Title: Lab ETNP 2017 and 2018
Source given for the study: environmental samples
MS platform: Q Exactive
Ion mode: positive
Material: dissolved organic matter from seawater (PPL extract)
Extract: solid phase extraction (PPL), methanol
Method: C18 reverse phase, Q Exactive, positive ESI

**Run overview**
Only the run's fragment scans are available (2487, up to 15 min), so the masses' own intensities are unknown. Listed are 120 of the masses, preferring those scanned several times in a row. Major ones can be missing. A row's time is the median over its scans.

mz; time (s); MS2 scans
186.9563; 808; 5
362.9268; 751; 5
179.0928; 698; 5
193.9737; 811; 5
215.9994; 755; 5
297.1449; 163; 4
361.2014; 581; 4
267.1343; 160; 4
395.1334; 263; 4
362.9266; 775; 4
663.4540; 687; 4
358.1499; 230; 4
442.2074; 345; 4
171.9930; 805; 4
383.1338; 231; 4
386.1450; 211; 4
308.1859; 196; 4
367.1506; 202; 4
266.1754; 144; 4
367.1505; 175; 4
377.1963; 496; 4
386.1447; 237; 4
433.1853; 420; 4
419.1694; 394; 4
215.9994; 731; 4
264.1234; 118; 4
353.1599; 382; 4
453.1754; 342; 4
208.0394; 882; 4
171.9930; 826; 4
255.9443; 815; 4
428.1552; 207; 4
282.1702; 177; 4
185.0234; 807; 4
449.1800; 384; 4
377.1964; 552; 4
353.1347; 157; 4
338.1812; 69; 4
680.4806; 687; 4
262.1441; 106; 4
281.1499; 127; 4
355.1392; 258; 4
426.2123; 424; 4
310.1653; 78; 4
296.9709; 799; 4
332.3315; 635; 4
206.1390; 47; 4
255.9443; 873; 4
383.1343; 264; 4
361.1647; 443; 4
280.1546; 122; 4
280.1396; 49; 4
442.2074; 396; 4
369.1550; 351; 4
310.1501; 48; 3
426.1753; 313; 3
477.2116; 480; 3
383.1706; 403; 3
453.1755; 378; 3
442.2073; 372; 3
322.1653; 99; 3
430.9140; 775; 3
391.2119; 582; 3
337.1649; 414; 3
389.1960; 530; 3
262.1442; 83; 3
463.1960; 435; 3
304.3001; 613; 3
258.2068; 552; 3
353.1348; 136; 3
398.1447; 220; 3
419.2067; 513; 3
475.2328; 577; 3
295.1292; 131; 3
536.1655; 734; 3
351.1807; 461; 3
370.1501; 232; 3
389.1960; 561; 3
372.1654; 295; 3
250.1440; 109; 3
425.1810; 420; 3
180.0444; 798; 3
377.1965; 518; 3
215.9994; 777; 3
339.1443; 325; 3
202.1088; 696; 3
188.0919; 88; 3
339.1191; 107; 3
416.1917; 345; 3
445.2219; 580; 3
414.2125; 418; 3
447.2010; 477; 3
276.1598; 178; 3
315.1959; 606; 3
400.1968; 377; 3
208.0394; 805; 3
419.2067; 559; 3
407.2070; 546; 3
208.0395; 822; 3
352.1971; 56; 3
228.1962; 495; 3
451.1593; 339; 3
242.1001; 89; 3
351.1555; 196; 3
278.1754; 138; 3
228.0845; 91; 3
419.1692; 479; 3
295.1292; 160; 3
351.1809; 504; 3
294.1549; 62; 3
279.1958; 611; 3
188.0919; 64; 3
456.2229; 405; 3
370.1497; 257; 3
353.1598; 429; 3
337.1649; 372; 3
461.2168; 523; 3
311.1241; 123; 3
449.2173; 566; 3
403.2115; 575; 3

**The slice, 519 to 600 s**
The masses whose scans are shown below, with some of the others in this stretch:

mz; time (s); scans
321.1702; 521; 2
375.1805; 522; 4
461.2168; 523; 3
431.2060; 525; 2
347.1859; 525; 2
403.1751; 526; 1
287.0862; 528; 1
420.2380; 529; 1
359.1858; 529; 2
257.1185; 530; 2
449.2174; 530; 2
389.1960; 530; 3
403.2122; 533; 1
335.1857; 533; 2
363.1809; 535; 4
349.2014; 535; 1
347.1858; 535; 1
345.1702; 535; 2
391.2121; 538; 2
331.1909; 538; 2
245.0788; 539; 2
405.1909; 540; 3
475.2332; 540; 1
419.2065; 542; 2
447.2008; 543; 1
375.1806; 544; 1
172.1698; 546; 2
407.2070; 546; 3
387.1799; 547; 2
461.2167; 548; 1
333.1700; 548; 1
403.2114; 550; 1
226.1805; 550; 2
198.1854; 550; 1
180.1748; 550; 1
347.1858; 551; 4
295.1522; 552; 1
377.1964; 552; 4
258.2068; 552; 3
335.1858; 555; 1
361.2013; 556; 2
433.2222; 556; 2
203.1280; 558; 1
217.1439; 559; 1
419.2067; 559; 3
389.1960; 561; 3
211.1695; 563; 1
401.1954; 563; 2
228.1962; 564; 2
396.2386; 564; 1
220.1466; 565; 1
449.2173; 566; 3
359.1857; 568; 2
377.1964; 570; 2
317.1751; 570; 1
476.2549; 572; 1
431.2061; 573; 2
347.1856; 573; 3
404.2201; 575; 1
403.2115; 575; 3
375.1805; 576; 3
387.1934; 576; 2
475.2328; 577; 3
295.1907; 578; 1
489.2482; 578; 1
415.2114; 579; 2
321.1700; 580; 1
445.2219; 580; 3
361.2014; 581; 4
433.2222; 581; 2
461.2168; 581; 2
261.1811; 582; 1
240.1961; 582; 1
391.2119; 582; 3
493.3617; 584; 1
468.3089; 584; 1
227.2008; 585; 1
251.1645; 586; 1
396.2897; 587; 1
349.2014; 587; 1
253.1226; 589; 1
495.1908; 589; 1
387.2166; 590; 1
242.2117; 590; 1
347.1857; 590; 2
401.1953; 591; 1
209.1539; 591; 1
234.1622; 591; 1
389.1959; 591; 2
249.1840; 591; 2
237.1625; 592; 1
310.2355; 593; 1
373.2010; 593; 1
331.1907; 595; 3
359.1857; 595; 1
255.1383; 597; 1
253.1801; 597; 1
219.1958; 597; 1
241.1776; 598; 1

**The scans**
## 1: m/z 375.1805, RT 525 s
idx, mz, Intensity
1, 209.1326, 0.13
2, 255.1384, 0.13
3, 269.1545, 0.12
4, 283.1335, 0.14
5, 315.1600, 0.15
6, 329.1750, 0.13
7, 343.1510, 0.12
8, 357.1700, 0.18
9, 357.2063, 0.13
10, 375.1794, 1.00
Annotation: Ion formula C21H27O6+; adduct and structure open. Estimated probability 1.00.
Assigned peaks: m/z 209.1326 C16H17+ (C5H10O6 lost); m/z 255.1384 C17H19O2+ (C4H8O4 lost); m/z 269.1545 C18H21O2+ (C3H6O4 lost); m/z 283.1335 C18H19O3+ (C3H8O3 lost); m/z 315.1600 C19H23O4+ (C2H4O2 lost); m/z 329.1750 C20H25O4+ (CH2O2 lost); m/z 357.1700 C21H25O5+ (H2O lost); m/z 375.1794 C21H27O6+ (precursor)

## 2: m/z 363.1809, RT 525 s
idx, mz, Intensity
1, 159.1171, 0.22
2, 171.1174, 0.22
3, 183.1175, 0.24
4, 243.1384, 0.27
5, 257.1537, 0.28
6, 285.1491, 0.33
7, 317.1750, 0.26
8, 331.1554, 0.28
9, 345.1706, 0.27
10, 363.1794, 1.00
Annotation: Likely formula C20H26O6 ([M+H]+, ion C20H27O6+). Estimated probability 0.87.
Assigned peaks: m/z 159.1171 C12H15+; m/z 171.1174 C13H15+ (C7H12O6 lost); m/z 183.1175 C14H15+ (C6H12O6 lost); m/z 243.1384 C16H19O2+ (C4H8O4 lost); m/z 257.1537 C17H21O2+ (C3H6O4 lost); m/z 285.1491 C18H21O3+ (C2H6O3 lost); m/z 317.1750 C19H25O4+ (CH2O2 lost); m/z 331.1554 C19H23O5+ (CH4O lost); m/z 345.1706 C20H25O5+ (H2O lost); m/z 363.1794 C20H27O6+ (precursor)

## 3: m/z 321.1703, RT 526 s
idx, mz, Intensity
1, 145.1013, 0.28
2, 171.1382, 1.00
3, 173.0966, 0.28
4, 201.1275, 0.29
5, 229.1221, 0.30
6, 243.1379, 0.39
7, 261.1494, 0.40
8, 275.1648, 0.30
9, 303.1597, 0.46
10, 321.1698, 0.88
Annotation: Ion formula C18H25O5+; adduct and structure open. Estimated probability 1.00.
Assigned peaks: m/z 145.1013 C11H13+ (C7H12O5 lost); m/z 171.1382 C10H19O2+ (C8H6O3 lost); m/z 173.0966 C12H13O+ (C6H12O4 lost); m/z 201.1275 C14H17O+ (C4H8O4 lost); m/z 229.1221 C15H17O2+ (C3H8O3 lost); m/z 243.1379 C16H19O2+ (C2H6O3 lost); m/z 261.1494 C16H21O3+ (C2H4O2 lost); m/z 275.1648 C17H23O3+ (CH2O2 lost); m/z 303.1597 C18H23O4+ (H2O lost); m/z 321.1698 C18H25O5+ (precursor)

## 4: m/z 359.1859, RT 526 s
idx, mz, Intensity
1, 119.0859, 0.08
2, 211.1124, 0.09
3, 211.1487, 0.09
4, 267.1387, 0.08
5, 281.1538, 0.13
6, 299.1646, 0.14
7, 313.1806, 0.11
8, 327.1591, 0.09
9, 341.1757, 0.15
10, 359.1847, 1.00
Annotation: Ion formula C21H27O5+; adduct and structure open. Estimated probability 1.00.
Assigned peaks: m/z 119.0859 C9H11+; m/z 211.1124 C15H15O+ (C6H12O4 lost); m/z 211.1487 C16H19+ (C5H8O5 lost); m/z 267.1387 C18H19O2+ (C3H8O3 lost); m/z 281.1538 C19H21O2+ (C2H6O3 lost); m/z 299.1646 C19H23O3+ (C2H4O2 lost); m/z 313.1806 C20H25O3+ (CH2O2 lost); m/z 327.1591 C20H23O4+ (CH4O lost); m/z 341.1757 C21H25O4+ (H2O lost); m/z 359.1847 C21H27O5+ (precursor)

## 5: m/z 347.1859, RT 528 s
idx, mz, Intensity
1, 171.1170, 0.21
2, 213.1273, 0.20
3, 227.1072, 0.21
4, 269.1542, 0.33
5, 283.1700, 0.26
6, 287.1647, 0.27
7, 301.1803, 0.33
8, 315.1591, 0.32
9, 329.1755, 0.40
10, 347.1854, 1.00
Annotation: Ion formula C20H27O5+; adduct and structure open. Estimated probability 1.00.
Assigned peaks: m/z 171.1170 C13H15+ (C7H12O5 lost); m/z 213.1273 C15H17O+ (C5H10O4 lost); m/z 227.1072 C15H15O2+ (C5H12O3 lost); m/z 269.1542 C18H21O2+ (C2H6O3 lost); m/z 283.1700 C19H23O2+ (CH2O2 + H2O lost); m/z 287.1647 C18H23O3+ (C2H4O2 lost); m/z 301.1803 C19H25O3+ (CH2O2 lost); m/z 315.1591 C19H23O4+ (CH4O lost); m/z 329.1755 C20H25O4+ (H2O lost); m/z 347.1854 C20H27O5+ (precursor)

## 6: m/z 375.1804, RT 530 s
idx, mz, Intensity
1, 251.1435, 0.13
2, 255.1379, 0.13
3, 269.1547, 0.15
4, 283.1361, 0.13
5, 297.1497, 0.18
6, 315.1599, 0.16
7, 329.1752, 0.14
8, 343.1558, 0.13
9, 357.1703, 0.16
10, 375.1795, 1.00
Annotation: Ion formula C21H27O6+; adduct and structure open. Estimated probability 1.00.
Assigned peaks: m/z 251.1435 C18H19O+ (C3H8O5 lost); m/z 255.1379 C17H19O2+ (C4H8O4 lost); m/z 269.1547 C18H21O2+ (C3H6O4 lost); m/z 297.1497 C19H21O3+ (C2H6O3 lost); m/z 315.1599 C19H23O4+ (C2H4O2 lost); m/z 329.1752 C20H25O4+ (CH2O2 lost); m/z 357.1703 C21H25O5+ (H2O lost); m/z 375.1795 C21H27O6+ (precursor)

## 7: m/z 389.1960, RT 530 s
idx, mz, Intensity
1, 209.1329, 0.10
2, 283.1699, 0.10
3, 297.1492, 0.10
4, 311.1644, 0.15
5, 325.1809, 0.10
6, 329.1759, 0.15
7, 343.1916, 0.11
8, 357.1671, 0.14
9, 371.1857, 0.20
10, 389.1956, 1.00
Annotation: Ion formula C22H29O6+; adduct and structure open. Estimated probability 1.00.
Assigned peaks: m/z 209.1329 C16H17+ (C6H12O6 lost); m/z 283.1699 C19H23O2+ (C3H6O4 lost); m/z 297.1492 C19H21O3+ (C3H8O3 lost); m/z 311.1644 C20H23O3+ (C2H6O3 lost); m/z 325.1809 C21H25O3+ (CH2O2 + H2O lost); m/z 329.1759 C20H25O4+ (C2H4O2 lost); m/z 343.1916 C21H27O4+ (CH2O2 lost); m/z 371.1857 C22H27O5+ (H2O lost); m/z 389.1956 C22H29O6+ (precursor)

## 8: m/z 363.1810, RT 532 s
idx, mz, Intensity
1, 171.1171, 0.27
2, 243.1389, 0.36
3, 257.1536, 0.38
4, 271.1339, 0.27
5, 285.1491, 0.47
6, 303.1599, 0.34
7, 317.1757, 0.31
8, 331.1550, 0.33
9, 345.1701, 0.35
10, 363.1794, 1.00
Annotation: Likely formula C20H26O6 ([M+H]+, ion C20H27O6+). Estimated probability 0.88.
Assigned peaks: m/z 171.1171 C13H15+ (C7H12O6 lost); m/z 243.1389 C16H19O2+ (C4H8O4 lost); m/z 257.1536 C17H21O2+ (C3H6O4 lost); m/z 271.1339 C17H19O3+ (C3H8O3 lost); m/z 285.1491 C18H21O3+ (C2H6O3 lost); m/z 303.1599 C18H23O4+ (C2H4O2 lost); m/z 317.1757 C19H25O4+ (CH2O2 lost); m/z 331.1550 C19H23O5+ (CH4O lost); m/z 345.1701 C20H25O5+ (H2O lost); m/z 363.1794 C20H27O6+ (precursor)

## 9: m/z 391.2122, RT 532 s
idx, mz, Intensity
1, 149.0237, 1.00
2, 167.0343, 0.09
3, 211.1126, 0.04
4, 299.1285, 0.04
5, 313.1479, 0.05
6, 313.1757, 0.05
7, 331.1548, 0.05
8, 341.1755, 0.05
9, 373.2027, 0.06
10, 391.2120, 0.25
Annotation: Ion formula C22H31O6+; adduct and structure open. Estimated probability 1.00.
Assigned peaks: m/z 149.0237 C8H5O3+; m/z 167.0343 C8H7O4+; m/z 211.1126 C15H15O+ (C7H16O5 lost); m/z 331.1548 C19H23O5+ (C3H8O lost); m/z 341.1755 C21H25O4+; m/z 373.2027 C22H29O5+ (H2O lost); m/z 391.2120 C22H31O6+ (precursor)

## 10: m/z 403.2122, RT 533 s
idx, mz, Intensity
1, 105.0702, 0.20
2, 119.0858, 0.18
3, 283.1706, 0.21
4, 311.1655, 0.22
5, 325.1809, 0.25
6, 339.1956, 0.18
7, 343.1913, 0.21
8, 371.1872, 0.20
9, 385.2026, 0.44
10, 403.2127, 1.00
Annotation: Ion formula C23H31O6+; adduct and structure open. Estimated probability 1.00.
Assigned peaks: m/z 105.0702 C8H9+; m/z 119.0858 C9H11+; m/z 283.1706 C19H23O2+ (C4H8O4 lost); m/z 311.1655 C20H23O3+ (C3H8O3 lost); m/z 325.1809 C21H25O3+ (C2H6O3 lost); m/z 339.1956 C22H27O3+ (CH2O2 + H2O lost); m/z 343.1913 C21H27O4+ (C2H4O2 lost); m/z 371.1872 C22H27O5+ (CH4O lost); m/z 385.2026 C23H29O5+ (H2O lost); m/z 403.2127 C23H31O6+ (precursor)

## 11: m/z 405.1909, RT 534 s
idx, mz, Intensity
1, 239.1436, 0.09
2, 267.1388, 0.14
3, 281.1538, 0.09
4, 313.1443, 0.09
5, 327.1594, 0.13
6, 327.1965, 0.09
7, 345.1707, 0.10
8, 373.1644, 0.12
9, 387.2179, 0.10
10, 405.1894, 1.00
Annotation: Ion formula C22H29O7+; adduct and structure open. Estimated probability 1.00.
Assigned peaks: m/z 239.1436 C17H19O+ (C5H10O6 lost); m/z 267.1388 C18H19O2+ (C4H10O5 lost); m/z 281.1538 C19H21O2+ (C3H8O5 lost); m/z 313.1443 C19H21O4+ (C3H8O3 lost); m/z 327.1594 C20H23O4+ (C2H6O3 lost); m/z 327.1965 C21H27O3+ (CH2O4 lost); m/z 345.1707 C20H25O5+ (C2H4O2 lost); m/z 373.1644 C21H25O6+ (CH4O lost); m/z 405.1894 C22H29O7+ (precursor)

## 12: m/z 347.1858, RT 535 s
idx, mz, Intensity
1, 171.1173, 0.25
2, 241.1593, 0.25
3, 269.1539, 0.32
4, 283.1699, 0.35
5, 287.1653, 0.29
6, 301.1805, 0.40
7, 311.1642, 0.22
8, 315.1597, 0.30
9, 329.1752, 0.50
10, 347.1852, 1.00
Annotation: Ion formula C20H27O5+; adduct and structure open. Estimated probability 1.00.
Assigned peaks: m/z 171.1173 C13H15+ (C7H12O5 lost); m/z 241.1593 C17H21O+ (C3H6O4 lost); m/z 269.1539 C18H21O2+ (C2H6O3 lost); m/z 283.1699 C19H23O2+ (CH2O2 + H2O lost); m/z 287.1653 C18H23O3+ (C2H4O2 lost); m/z 301.1805 C19H25O3+ (CH2O2 lost); m/z 311.1642 C20H23O3+ (2 H2O lost); m/z 315.1597 C19H23O4+ (CH4O lost); m/z 329.1752 C20H25O4+ (H2O lost); m/z 347.1852 C20H27O5+ (precursor)

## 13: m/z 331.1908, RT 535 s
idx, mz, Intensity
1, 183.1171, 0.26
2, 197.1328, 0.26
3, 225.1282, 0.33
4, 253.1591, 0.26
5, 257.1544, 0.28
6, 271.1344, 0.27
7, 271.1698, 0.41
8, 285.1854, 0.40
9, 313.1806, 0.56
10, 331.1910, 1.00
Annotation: Ion formula C20H27O4+; adduct and structure open. Estimated probability 1.00.
Assigned peaks: m/z 183.1171 C14H15+ (C6H12O4 lost); m/z 197.1328 C15H17+ (C5H10O4 lost); m/z 225.1282 C16H17O+ (C4H10O3 lost); m/z 253.1591 C18H21O+ (C2H6O3 lost); m/z 257.1544 C17H21O2+ (C3H6O2 lost); m/z 271.1698 C18H23O2+ (C2H4O2 lost); m/z 285.1854 C19H25O2+ (CH2O2 lost); m/z 313.1806 C20H25O3+ (H2O lost); m/z 331.1910 C20H27O4+ (precursor)

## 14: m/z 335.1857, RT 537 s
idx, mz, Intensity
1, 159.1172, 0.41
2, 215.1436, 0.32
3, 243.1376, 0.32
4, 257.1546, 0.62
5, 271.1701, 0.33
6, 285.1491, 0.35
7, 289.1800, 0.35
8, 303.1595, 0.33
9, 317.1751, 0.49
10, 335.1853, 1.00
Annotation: Ion formula C19H27O5+; adduct and structure open. Estimated probability 1.00.
Assigned peaks: m/z 159.1172 C12H15+ (C7H12O5 lost); m/z 215.1436 C15H19O+ (C4H8O4 lost); m/z 243.1376 C16H19O2+ (C3H8O3 lost); m/z 257.1546 C17H21O2+ (C2H6O3 lost); m/z 271.1701 C18H23O2+ (CH2O2 + H2O lost); m/z 285.1491 C18H21O3+; m/z 289.1800 C18H25O3+ (CH2O2 lost); m/z 303.1595 C18H23O4+ (CH4O lost); m/z 317.1751 C19H25O4+ (H2O lost); m/z 335.1853 C19H27O5+ (precursor)

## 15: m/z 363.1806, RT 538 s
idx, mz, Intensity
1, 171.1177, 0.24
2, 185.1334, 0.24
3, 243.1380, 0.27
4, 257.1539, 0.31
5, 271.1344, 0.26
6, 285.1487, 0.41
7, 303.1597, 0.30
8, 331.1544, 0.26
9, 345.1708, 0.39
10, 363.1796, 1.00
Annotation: Likely formula C20H26O6 ([M+H]+, ion C20H27O6+). Estimated probability 0.89.
Assigned peaks: m/z 171.1177 C13H15+ (C7H12O6 lost); m/z 185.1334 C14H17+ (C6H10O6 lost); m/z 243.1380 C16H19O2+ (C4H8O4 lost); m/z 257.1539 C17H21O2+ (C3H6O4 lost); m/z 285.1487 C18H21O3+ (C2H6O3 lost); m/z 303.1597 C18H23O4+ (C2H4O2 lost); m/z 331.1544 C19H23O5+ (CH4O lost); m/z 345.1708 C20H25O5+ (H2O lost); m/z 363.1796 C20H27O6+ (precursor)

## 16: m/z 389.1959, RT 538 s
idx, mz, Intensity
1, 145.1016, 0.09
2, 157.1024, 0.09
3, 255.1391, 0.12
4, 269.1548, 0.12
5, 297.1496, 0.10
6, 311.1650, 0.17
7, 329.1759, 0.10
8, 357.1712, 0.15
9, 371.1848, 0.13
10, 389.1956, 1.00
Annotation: Ion formula C22H29O6+; adduct and structure open. Estimated probability 1.00.
Assigned peaks: m/z 145.1016 C11H13+; m/z 157.1024 C12H13+; m/z 255.1391 C17H19O2+ (C5H10O4 lost); m/z 269.1548 C18H21O2+ (C4H8O4 lost); m/z 297.1496 C19H21O3+ (C3H8O3 lost); m/z 311.1650 C20H23O3+ (C2H6O3 lost); m/z 329.1759 C20H25O4+ (C2H4O2 lost); m/z 357.1712 C21H25O5+ (CH4O lost); m/z 371.1848 C22H27O5+ (H2O lost); m/z 389.1956 C22H29O6+ (precursor)

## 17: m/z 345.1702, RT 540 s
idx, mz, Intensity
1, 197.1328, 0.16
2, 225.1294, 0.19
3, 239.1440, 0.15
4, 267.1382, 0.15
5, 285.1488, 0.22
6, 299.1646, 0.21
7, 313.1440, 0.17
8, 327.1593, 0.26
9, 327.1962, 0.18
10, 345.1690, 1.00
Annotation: Ion formula C20H25O5+; adduct and structure open. Estimated probability 1.00.
Assigned peaks: m/z 197.1328 C15H17+ (C5H8O5 lost); m/z 239.1440 C17H19O+ (C3H6O4 lost); m/z 267.1382 C18H19O2+ (C2H6O3 lost); m/z 285.1488 C18H21O3+ (C2H4O2 lost); m/z 299.1646 C19H23O3+ (CH2O2 lost); m/z 313.1440 C19H21O4+ (CH4O lost); m/z 327.1593 C20H23O4+ (H2O lost); m/z 345.1690 C20H25O5+ (precursor)

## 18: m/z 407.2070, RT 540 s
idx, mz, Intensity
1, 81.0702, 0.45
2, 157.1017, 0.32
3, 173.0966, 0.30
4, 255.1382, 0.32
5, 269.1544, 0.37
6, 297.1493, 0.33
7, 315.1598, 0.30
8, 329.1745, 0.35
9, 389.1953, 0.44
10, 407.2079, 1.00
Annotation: Likely formula C22H30O7 ([M+H]+, ion C22H31O7+). Estimated probability 0.83.
Assigned peaks: m/z 81.0702 C6H9+; m/z 157.1017 C12H13+; m/z 173.0966 C12H13O+; m/z 255.1382 C17H19O2+ (C5H12O5 lost); m/z 269.1544 C18H21O2+ (C4H10O5 lost); m/z 297.1493 C19H21O3+; m/z 315.1598 C19H23O4+ (C3H8O3 lost); m/z 329.1745 C20H25O4+ (C2H6O3 lost); m/z 389.1953 C22H29O6+ (H2O lost); m/z 407.2079 C22H31O7+ (precursor)

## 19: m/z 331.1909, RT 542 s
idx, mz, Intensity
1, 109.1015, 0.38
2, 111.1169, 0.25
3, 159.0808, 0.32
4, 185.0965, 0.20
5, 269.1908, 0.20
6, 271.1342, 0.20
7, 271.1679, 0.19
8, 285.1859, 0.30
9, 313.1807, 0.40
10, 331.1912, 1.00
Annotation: Ion formula C20H27O4+; adduct and structure open. Estimated probability 1.00.
Assigned peaks: m/z 109.1015 C8H13+; m/z 111.1169 C8H15+; m/z 159.0808 C11H11O+ (C9H16O3 lost); m/z 185.0965 C13H13O+ (C7H14O3 lost); m/z 269.1908 C19H25O+ (CH2O3 lost); m/z 271.1342 C17H19O3+ (C3H8O lost); m/z 285.1859 C19H25O2+ (CH2O2 lost); m/z 313.1807 C20H25O3+ (H2O lost); m/z 331.1912 C20H27O4+ (precursor)

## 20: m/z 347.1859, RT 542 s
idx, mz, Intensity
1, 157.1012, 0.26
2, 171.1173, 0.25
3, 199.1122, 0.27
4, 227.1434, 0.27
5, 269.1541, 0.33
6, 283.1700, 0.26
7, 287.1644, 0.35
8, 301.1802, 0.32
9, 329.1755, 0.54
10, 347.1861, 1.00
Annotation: Ion formula C20H27O5+; adduct and structure open. Estimated probability 1.00.
Assigned peaks: m/z 157.1012 C12H13+ (C8H14O5 lost); m/z 171.1173 C13H15+ (C7H12O5 lost); m/z 199.1122 C14H15O+ (C6H12O4 lost); m/z 227.1434 C16H19O+ (C4H8O4 lost); m/z 269.1541 C18H21O2+ (C2H6O3 lost); m/z 283.1700 C19H23O2+ (CH2O2 + H2O lost); m/z 287.1644 C18H23O3+ (C2H4O2 lost); m/z 301.1802 C19H25O3+ (CH2O2 lost); m/z 329.1755 C20H25O4+ (H2O lost); m/z 347.1861 C20H27O5+ (precursor)

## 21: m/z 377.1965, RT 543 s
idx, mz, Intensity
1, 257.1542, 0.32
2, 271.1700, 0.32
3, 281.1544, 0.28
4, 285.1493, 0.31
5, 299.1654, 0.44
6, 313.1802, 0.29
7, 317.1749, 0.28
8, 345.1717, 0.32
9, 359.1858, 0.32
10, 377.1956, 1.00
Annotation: Likely formula C21H28O6 ([M+H]+, ion C21H29O6+). Estimated probability 0.89.
Assigned peaks: m/z 257.1542 C17H21O2+ (C4H8O4 lost); m/z 271.1700 C18H23O2+ (C3H6O4 lost); m/z 281.1544 C19H21O2+; m/z 285.1493 C18H21O3+ (C3H8O3 lost); m/z 299.1654 C19H23O3+ (C2H6O3 lost); m/z 313.1802 C20H25O3+ (CH2O2 + H2O lost); m/z 317.1749 C19H25O4+ (C2H4O2 lost); m/z 359.1858 C21H27O5+ (H2O lost); m/z 377.1956 C21H29O6+ (precursor)

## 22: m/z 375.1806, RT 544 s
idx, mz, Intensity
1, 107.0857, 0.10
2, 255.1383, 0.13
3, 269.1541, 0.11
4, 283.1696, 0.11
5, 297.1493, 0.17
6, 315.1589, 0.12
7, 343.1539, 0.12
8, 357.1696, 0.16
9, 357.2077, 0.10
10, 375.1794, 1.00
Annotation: Ion formula C21H27O6+; adduct and structure open. Estimated probability 1.00.
Assigned peaks: m/z 107.0857 C8H11+; m/z 255.1383 C17H19O2+ (C4H8O4 lost); m/z 269.1541 C18H21O2+ (C3H6O4 lost); m/z 283.1696 C19H23O2+ (C2H4O4 lost); m/z 297.1493 C19H21O3+ (C2H6O3 lost); m/z 315.1589 C19H23O4+ (C2H4O2 lost); m/z 343.1539 C20H23O5+ (CH4O lost); m/z 357.1696 C21H25O5+ (H2O lost); m/z 375.1794 C21H27O6+ (precursor)

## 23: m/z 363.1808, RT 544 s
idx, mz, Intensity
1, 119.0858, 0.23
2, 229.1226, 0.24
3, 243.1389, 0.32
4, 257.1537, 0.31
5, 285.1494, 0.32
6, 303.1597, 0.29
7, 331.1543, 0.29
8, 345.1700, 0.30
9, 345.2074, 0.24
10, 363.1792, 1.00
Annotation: Likely formula C20H26O6 ([M+H]+, ion C20H27O6+). Estimated probability 0.85.
Assigned peaks: m/z 119.0858 C9H11+; m/z 229.1226 C15H17O2+ (C5H10O4 lost); m/z 243.1389 C16H19O2+ (C4H8O4 lost); m/z 257.1537 C17H21O2+ (C3H6O4 lost); m/z 285.1494 C18H21O3+ (C2H6O3 lost); m/z 303.1597 C18H23O4+ (C2H4O2 lost); m/z 331.1543 C19H23O5+ (CH4O lost); m/z 345.1700 C20H25O5+ (H2O lost); m/z 363.1792 C20H27O6+ (precursor)

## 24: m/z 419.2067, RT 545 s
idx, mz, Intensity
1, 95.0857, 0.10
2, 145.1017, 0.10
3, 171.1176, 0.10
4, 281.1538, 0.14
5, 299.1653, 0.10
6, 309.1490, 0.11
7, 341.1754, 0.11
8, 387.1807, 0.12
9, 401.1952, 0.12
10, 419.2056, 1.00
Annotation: Ion formula C23H31O7+; adduct and structure open. Estimated probability 1.00.
Assigned peaks: m/z 95.0857 C7H11+; m/z 145.1017 C11H13+; m/z 171.1176 C13H15+; m/z 281.1538 C19H21O2+ (C4H10O5 lost); m/z 299.1653 C19H23O3+ (C4H8O4 lost); m/z 309.1490 C20H21O3+; m/z 341.1754 C21H25O4+ (C2H6O3 lost); m/z 387.1807 C22H27O6+ (CH4O lost); m/z 401.1952 C23H29O6+ (H2O lost); m/z 419.2056 C23H31O7+ (precursor)

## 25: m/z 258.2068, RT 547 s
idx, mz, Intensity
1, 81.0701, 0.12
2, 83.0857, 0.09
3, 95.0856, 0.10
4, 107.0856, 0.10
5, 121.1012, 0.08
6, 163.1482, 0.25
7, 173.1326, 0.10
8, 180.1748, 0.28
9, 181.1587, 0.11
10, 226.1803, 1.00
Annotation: Likely formula C14H27NO3 ([M+H]+, ion C14H28NO3+). Estimated probability 0.99.
Possible structures for C14H27NO3 [M+H]+ (probability): COC(=O)CCCCCCCCCCCC(N)=O (in silico) (0.09); 14-amino-14-oxotetradecanoic acid, NC(=O)CCCCCCCCCCCCC(=O)O (in silico) (0.03); none of these (0.88)
Assigned peaks: m/z 81.0701 C6H9+ (C8H19NO3 lost); m/z 83.0857 C6H11+ (C8H17NO3 lost); m/z 95.0856 C7H11+ (C7H17NO3 lost); m/z 107.0856 C8H11+; m/z 121.1012 C9H13+; m/z 163.1482 C12H19+; m/z 173.1326 C13H17+; m/z 180.1748 C12H22N+ (C2H6O3 lost); m/z 181.1587 C12H21O+ (C2H7NO2 lost); m/z 226.1803 C13H24NO2+ (CH4O lost)

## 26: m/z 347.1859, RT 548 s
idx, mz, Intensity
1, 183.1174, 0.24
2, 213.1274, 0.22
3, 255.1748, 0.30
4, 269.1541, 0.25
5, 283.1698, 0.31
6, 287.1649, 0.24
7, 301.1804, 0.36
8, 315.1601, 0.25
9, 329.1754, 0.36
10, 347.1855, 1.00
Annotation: Ion formula C20H27O5+; adduct and structure open. Estimated probability 1.00.
Assigned peaks: m/z 183.1174 C14H15+ (C6H12O5 lost); m/z 213.1274 C15H17O+ (C5H10O4 lost); m/z 255.1748 C18H23O+ (C2H4O4 lost); m/z 269.1541 C18H21O2+ (C2H6O3 lost); m/z 283.1698 C19H23O2+ (CH2O2 + H2O lost); m/z 287.1649 C18H23O3+ (C2H4O2 lost); m/z 301.1804 C19H25O3+ (CH2O2 lost); m/z 315.1601 C19H23O4+ (CH4O lost); m/z 329.1754 C20H25O4+ (H2O lost); m/z 347.1855 C20H27O5+ (precursor)

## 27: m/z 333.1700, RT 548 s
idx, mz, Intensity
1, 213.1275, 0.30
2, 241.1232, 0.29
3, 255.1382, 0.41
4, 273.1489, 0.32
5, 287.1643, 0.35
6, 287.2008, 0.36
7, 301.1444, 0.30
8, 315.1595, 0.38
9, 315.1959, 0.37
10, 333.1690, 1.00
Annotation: Ion formula C19H25O5+; adduct and structure open. Estimated probability 0.99.
Assigned peaks: m/z 213.1275 C15H17O+ (C4H8O4 lost); m/z 241.1232 C16H17O2+ (C3H8O3 lost); m/z 255.1382 C17H19O2+ (C2H6O3 lost); m/z 273.1489 C17H21O3+ (C2H4O2 lost); m/z 287.1643 C18H23O3+ (CH2O2 lost); m/z 301.1444 C18H21O4+ (CH4O lost); m/z 315.1595 C19H23O4+ (H2O lost); m/z 333.1690 C19H25O5+ (precursor)

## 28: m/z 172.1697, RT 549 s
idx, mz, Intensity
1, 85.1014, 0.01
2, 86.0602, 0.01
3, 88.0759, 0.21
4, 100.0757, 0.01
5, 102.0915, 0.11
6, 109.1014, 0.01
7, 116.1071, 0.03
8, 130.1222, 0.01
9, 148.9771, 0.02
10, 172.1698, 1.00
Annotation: Likely formula C10H21NO ([M+H]+, ion C10H22NO+). Estimated probability 0.97.
Possible structures for C10H21NO [M+H]+ (probability): Decanamide, CCCCCCCCCC(N)=O (0.12); N,N-Dimethyloctanamide, CCCCCCCC(=O)N(C)C (0.07); none of these (0.81)
Assigned peaks: m/z 85.1014 C6H13+ (C4H9NO lost); m/z 88.0759 C4H10NO+ (C6H12 lost); m/z 100.0757 C5H10NO+ (C5H12 lost); m/z 102.0915 C5H12NO+ (C5H10 lost); m/z 109.1014 C8H13+; m/z 116.1071 C6H14NO+ (C4H8 lost); m/z 172.1698 C10H22NO+ (precursor)

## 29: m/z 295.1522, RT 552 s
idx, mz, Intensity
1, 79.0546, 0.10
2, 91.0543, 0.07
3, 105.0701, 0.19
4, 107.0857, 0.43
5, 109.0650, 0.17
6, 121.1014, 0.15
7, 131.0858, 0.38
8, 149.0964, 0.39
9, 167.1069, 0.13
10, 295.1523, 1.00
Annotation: Ion formula C14H24NaO5+; adduct and structure open. Another ion of the same compound would help confirm this. Estimated probability 0.97.
Assigned peaks: m/z 79.0546 C6H7+; m/z 91.0543 C7H7+; m/z 105.0701 C8H9+; m/z 107.0857 C8H11+ (C6H13NaO5 lost); m/z 109.0650 C7H9O+ (C7H15NaO4 lost); m/z 121.1014 C9H13+ (C5H11NaO5 lost); m/z 131.0858 C10H11+; m/z 149.0964 C10H13O+; m/z 167.1069 C10H15O2+ (C4H9NaO3 lost); m/z 295.1523 C14H24NaO5+ (precursor)

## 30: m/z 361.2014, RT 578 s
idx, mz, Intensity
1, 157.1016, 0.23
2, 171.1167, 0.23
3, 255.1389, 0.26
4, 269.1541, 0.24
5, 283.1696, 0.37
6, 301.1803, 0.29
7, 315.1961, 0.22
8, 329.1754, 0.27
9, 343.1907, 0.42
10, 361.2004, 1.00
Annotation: Ion formula C21H29O5+; adduct and structure open. Estimated probability 0.99.
Assigned peaks: m/z 157.1016 C12H13+; m/z 171.1167 C13H15+ (C8H14O5 lost); m/z 255.1389 C17H19O2+ (C4H10O3 lost); m/z 269.1541 C18H21O2+ (C3H8O3 lost); m/z 283.1696 C19H23O2+ (C2H6O3 lost); m/z 301.1803 C19H25O3+ (C2H4O2 lost); m/z 315.1961 C20H27O3+ (CH2O2 lost); m/z 329.1754 C20H25O4+ (CH4O lost); m/z 343.1907 C21H27O4+ (H2O lost); m/z 361.2004 C21H29O5+ (precursor)

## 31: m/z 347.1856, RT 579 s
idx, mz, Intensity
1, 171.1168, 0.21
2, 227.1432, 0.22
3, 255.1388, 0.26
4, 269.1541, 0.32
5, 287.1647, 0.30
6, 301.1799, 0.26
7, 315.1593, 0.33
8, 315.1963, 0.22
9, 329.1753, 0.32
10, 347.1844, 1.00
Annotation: Ion formula C20H27O5+; adduct and structure open. Estimated probability 1.00.
Assigned peaks: m/z 171.1168 C13H15+ (C7H12O5 lost); m/z 227.1432 C16H19O+ (C4H8O4 lost); m/z 255.1388 C17H19O2+ (C3H8O3 lost); m/z 269.1541 C18H21O2+ (C2H6O3 lost); m/z 287.1647 C18H23O3+ (C2H4O2 lost); m/z 301.1799 C19H25O3+ (CH2O2 lost); m/z 315.1593 C19H23O4+ (CH4O lost); m/z 329.1753 C20H25O4+ (H2O lost); m/z 347.1844 C20H27O5+ (precursor)

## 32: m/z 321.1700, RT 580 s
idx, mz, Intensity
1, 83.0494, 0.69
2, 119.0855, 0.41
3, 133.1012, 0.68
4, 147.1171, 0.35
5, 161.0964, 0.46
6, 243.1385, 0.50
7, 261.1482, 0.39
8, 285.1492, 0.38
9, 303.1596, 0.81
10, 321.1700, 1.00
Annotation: Likely formula C18H24O5 ([M+H]+, ion C18H25O5+). Estimated probability 0.86.
Assigned peaks: m/z 83.0494 C5H7O+; m/z 119.0855 C9H11+; m/z 133.1012 C10H13+ (C8H12O5 lost); m/z 147.1171 C11H15+ (C7H10O5 lost); m/z 161.0964 C11H13O+ (C7H12O4 lost); m/z 243.1385 C16H19O2+ (C2H6O3 lost); m/z 261.1482 C16H21O3+ (C2H4O2 lost); m/z 285.1492 C18H21O3+ (2 H2O lost); m/z 303.1596 C18H23O4+ (H2O lost); m/z 321.1700 C18H25O5+ (precursor)

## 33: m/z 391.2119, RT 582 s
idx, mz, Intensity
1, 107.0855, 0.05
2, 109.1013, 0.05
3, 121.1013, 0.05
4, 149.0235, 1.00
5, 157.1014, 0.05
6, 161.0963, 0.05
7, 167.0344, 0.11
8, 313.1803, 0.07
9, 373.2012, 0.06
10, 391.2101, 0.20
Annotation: Ion formula C22H31O6+; adduct and structure open. Estimated probability 1.00.
Assigned peaks: m/z 107.0855 C8H11+; m/z 109.1013 C8H13+; m/z 121.1013 C9H13+; m/z 149.0235 C8H5O3+; m/z 157.1014 C12H13+; m/z 161.0963 C11H13O+; m/z 167.0344 C8H7O4+; m/z 313.1803 C20H25O3+ (C2H6O3 lost); m/z 373.2012 C22H29O5+ (H2O lost); m/z 391.2101 C22H31O6+ (precursor)

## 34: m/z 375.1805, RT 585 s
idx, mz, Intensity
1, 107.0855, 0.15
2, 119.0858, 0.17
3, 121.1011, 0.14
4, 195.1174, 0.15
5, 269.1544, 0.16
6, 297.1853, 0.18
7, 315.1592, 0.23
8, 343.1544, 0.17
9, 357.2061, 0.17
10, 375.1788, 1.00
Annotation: Ion formula C21H27O6+; adduct and structure open. Estimated probability 0.99.
Possible structures (probability): C=C1CC23CC1(O)CCC2C12C=CC(OC)C(C)(C(=O)O1)C2C3C(=O)OC as [M+H]+ (0.08); C=C1CC23CC1(O)CCC2C1=CC(O)C(O)C(C)(C(=O)OC)C1C3C(=O)OC as [M+H-H2O]+ (0.05); none of these (0.87)
Assigned peaks: m/z 107.0855 C8H11+; m/z 119.0858 C9H11+; m/z 121.1011 C9H13+; m/z 195.1174 C15H15+ (C6H12O6 lost); m/z 269.1544 C18H21O2+ (C3H6O4 lost); m/z 297.1853 C20H25O2+ (CH2O4 lost); m/z 315.1592 C19H23O4+ (C2H4O2 lost); m/z 343.1544 C20H23O5+ (CH4O lost); m/z 375.1788 C21H27O6+ (precursor)

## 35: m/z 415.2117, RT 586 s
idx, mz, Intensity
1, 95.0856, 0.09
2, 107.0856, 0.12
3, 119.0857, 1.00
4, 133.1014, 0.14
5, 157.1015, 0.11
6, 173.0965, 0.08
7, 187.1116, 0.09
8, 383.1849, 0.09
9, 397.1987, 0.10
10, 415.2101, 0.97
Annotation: Ion formula C24H31O6+; adduct and structure open. Estimated probability 0.91.
Assigned peaks: m/z 95.0856 C7H11+; m/z 107.0856 C8H11+; m/z 119.0857 C9H11+; m/z 133.1014 C10H13+; m/z 157.1015 C12H13+; m/z 173.0965 C12H13O+; m/z 187.1116 C13H15O+; m/z 383.1849 C23H27O5+ (CH4O lost); m/z 415.2101 C24H31O6+ (precursor)

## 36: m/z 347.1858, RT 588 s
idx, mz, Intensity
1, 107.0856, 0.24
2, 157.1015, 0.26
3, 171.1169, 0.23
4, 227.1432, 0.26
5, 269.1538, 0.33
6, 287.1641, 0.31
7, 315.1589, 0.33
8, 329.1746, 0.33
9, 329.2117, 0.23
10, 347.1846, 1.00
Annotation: Ion formula C20H27O5+; adduct and structure open. Estimated probability 1.00.
Assigned peaks: m/z 107.0856 C8H11+; m/z 157.1015 C12H13+ (C8H14O5 lost); m/z 171.1169 C13H15+ (C7H12O5 lost); m/z 227.1432 C16H19O+ (C4H8O4 lost); m/z 269.1538 C18H21O2+ (C2H6O3 lost); m/z 287.1641 C18H23O3+ (C2H4O2 lost); m/z 315.1589 C19H23O4+ (CH4O lost); m/z 329.1746 C20H25O4+ (H2O lost); m/z 347.1846 C20H27O5+ (precursor)

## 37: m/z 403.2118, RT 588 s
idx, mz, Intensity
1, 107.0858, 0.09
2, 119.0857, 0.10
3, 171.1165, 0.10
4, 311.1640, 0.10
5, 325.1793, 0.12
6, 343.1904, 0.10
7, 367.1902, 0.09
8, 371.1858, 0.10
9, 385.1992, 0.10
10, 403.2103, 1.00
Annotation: Ion formula C23H31O6+; adduct and structure open. Estimated probability 0.99.
Assigned peaks: m/z 107.0858 C8H11+; m/z 119.0857 C9H11+; m/z 171.1165 C13H15+; m/z 311.1640 C20H23O3+ (C3H8O3 lost); m/z 325.1793 C21H25O3+ (C2H6O3 lost); m/z 343.1904 C21H27O4+ (C2H4O2 lost); m/z 367.1902 C23H27O4+ (2 H2O lost); m/z 371.1858 C22H27O5+ (CH4O lost); m/z 403.2103 C23H31O6+ (precursor)

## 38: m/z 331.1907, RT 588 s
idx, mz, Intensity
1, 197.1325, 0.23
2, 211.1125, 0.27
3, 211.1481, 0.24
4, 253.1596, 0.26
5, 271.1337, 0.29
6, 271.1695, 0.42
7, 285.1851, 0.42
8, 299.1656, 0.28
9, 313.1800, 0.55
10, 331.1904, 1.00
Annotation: Ion formula C20H27O4+; adduct and structure open. Estimated probability 1.00.
Assigned peaks: m/z 197.1325 C15H17+ (C5H10O4 lost); m/z 211.1125 C15H15O+ (C5H12O3 lost); m/z 211.1481 C16H19+ (C4H8O4 lost); m/z 253.1596 C18H21O+ (C2H6O3 lost); m/z 271.1337 C17H19O3+ (C3H8O lost); m/z 271.1695 C18H23O2+ (C2H4O2 lost); m/z 285.1851 C19H25O2+ (CH2O2 lost); m/z 299.1656 C19H23O3+ (CH4O lost); m/z 313.1800 C20H25O3+ (H2O lost); m/z 331.1904 C20H27O4+ (precursor)

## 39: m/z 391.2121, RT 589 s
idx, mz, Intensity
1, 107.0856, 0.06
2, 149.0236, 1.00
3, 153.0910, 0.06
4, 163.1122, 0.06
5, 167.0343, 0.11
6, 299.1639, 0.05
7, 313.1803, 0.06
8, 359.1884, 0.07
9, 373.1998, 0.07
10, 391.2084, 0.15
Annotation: Ion formula C22H31O6+; adduct and structure open. Estimated probability 1.00.
Assigned peaks: m/z 107.0856 C8H11+; m/z 149.0236 C8H5O3+; m/z 153.0910 C9H13O2+; m/z 163.1122 C11H15O+; m/z 167.0343 C8H7O4+; m/z 299.1639 C19H23O3+ (C3H8O3 lost); m/z 313.1803 C20H25O3+ (C2H6O3 lost); m/z 391.2084 C22H31O6+ (precursor)

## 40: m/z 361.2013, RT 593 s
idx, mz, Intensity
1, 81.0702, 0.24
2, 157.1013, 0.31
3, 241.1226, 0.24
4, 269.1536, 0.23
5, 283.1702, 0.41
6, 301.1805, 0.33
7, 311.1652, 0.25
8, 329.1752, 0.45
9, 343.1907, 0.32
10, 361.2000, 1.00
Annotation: Ion formula C21H29O5+; adduct and structure open. Estimated probability 1.00.
Assigned peaks: m/z 81.0702 C6H9+; m/z 157.1013 C12H13+; m/z 241.1226 C16H17O2+ (C5H12O3 lost); m/z 269.1536 C18H21O2+ (C3H8O3 lost); m/z 283.1702 C19H23O2+ (C2H6O3 lost); m/z 301.1805 C19H25O3+ (C2H4O2 lost); m/z 311.1652 C20H23O3+; m/z 329.1752 C20H25O4+ (CH4O lost); m/z 343.1907 C21H27O4+ (H2O lost); m/z 361.2000 C21H29O5+ (precursor)

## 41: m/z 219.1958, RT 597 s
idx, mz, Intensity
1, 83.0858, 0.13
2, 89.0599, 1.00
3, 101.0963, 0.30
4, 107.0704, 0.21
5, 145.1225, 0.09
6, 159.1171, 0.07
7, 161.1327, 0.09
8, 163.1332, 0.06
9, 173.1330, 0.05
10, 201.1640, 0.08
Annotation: Tentatively 1-[2-(2-butoxyethoxy)ethoxy]butane, CCCCOCCOCCOCCCC or a related isomer (C12H26O3, [M+H]+). Estimated probability 0.51.
Assigned peaks: m/z 83.0858 C6H11+; m/z 101.0963 C6H13O+ (C6H14O2 lost); m/z 107.0704 C4H11O3+ (C8H16 lost); m/z 145.1225 C8H17O2+ (C4H10O lost); m/z 163.1332 C8H19O3+ (C4H8 lost)

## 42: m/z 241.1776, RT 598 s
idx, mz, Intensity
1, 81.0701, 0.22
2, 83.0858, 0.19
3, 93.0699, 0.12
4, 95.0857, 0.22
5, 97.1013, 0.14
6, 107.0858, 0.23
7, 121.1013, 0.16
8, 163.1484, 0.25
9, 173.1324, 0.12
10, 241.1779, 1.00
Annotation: Elutes with scan 41, and together they fit one molecule, C12H26O3, as [M+H]+ there and [M+Na]+ here. The ion is then C12H26NaO3+.
Assigned peaks: m/z 81.0701 C6H9+; m/z 83.0858 C6H11+; m/z 93.0699 C7H9+; m/z 95.0857 C7H11+; m/z 97.1013 C7H13+; m/z 107.0858 C8H11+; m/z 121.1013 C9H13+; m/z 163.1484 C12H19+; m/z 241.1779 C12H26NaO3+ (precursor)

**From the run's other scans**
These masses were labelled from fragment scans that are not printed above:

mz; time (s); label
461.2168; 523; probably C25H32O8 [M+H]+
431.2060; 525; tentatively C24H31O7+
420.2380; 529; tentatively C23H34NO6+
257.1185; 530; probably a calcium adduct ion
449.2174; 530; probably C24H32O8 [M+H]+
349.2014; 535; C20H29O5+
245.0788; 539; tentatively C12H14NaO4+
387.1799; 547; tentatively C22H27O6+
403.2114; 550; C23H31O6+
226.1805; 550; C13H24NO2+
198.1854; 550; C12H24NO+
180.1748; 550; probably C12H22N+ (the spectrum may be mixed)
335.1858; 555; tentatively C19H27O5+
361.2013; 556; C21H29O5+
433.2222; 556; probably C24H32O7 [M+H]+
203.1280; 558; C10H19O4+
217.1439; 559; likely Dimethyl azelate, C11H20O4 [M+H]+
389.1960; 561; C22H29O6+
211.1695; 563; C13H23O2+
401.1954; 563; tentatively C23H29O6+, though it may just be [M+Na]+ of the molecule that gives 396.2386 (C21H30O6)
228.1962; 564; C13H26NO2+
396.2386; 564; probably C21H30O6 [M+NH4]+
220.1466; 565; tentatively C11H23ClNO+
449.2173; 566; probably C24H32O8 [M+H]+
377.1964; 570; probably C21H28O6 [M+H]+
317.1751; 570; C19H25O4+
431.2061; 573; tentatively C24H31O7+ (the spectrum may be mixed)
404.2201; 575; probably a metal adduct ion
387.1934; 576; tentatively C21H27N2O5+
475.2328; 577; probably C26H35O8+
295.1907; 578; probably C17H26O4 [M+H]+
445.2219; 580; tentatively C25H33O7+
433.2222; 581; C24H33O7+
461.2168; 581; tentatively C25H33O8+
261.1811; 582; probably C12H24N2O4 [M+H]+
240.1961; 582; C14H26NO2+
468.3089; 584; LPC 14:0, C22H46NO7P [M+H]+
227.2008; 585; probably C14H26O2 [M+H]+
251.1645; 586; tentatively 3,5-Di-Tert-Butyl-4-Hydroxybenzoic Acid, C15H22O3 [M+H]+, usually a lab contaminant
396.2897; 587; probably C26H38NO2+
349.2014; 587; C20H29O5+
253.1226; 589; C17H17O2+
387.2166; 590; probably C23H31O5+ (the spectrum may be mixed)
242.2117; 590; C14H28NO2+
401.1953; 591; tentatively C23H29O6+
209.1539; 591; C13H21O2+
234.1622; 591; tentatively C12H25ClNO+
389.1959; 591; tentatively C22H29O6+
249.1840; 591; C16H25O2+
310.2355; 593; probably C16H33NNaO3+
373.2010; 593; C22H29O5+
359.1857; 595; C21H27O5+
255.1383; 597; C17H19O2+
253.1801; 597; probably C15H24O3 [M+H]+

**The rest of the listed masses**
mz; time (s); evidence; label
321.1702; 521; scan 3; C18H25O5+
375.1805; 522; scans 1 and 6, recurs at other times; C21H27O6+ (perhaps background, or a peak's tail)
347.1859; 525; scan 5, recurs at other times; C20H27O5+ (perhaps background, or a peak's tail)
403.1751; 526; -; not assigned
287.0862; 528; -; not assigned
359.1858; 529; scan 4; C21H27O5+
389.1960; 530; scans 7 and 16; C22H29O6+
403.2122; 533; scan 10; C23H31O6+
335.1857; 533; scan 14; C19H27O5+
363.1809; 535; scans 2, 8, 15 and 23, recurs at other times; probably C20H26O6 [M+H]+ (perhaps background, or a peak's tail)
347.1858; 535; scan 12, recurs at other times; C20H27O5+ (perhaps background, or a peak's tail)
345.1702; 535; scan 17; C20H25O5+
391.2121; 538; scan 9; C22H31O6+
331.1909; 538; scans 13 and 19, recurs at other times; C20H27O4+ (perhaps background, or a peak's tail)
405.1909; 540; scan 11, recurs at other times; C22H29O7+ (perhaps background, or a peak's tail)
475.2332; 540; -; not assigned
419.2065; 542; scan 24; C23H31O7+
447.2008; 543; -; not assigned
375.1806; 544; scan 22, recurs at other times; C21H27O6+ (perhaps background, or a peak's tail)
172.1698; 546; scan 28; probably C10H21NO [M+H]+
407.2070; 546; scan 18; probably C22H30O7 [M+H]+
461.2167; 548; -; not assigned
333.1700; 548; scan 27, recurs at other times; C19H25O5+ (perhaps background, or a peak's tail)
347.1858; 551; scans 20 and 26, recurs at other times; C20H27O5+ (perhaps background, or a peak's tail)
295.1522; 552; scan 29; probably C14H24NaO5+
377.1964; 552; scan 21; probably C21H28O6 [M+H]+
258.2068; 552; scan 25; probably C14H27NO3 [M+H]+
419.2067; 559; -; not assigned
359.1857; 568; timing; probably [M+H-H2O]+ of the molecule that gives 377.1964 (C21H28O6)
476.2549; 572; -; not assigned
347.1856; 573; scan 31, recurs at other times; C20H27O5+ (perhaps background, or a peak's tail)
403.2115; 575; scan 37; C23H31O6+
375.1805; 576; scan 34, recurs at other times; C21H27O6+ (perhaps background, or a peak's tail)
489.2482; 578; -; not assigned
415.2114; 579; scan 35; C24H31O6+
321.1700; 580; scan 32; probably C18H24O5 [M+H]+
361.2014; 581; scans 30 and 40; C21H29O5+
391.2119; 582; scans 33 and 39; C22H31O6+
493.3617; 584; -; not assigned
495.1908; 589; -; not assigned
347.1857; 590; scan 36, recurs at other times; C20H27O5+ (perhaps background, or a peak's tail)
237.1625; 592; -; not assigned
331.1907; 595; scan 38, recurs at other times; C20H27O4+ (perhaps background, or a peak's tail)
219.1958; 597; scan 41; tentatively 1-[2-(2-butoxyethoxy)ethoxy]butane or an isomer, C12H26O3 [M+H]+, usually a lab contaminant
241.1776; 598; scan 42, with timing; probably [M+Na]+ of the molecule that gives 219.1958 (tentatively 1-[2-(2-butoxyethoxy)ethoxy]butane or an isomer), usually a lab contaminant

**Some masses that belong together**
- At 570 s, 2 masses probably come from one molecule, C21H28O6: 377.1964 [M+H]+ and 359.1857 [M+H-H2O]+.
- At 597 s, 2 masses probably come from one molecule, tentatively 1-[2-(2-butoxyethoxy)ethoxy]butane or an isomer (C12H26O3), usually a lab contaminant: 219.1958 [M+H]+ and 241.1776 [M+Na]+.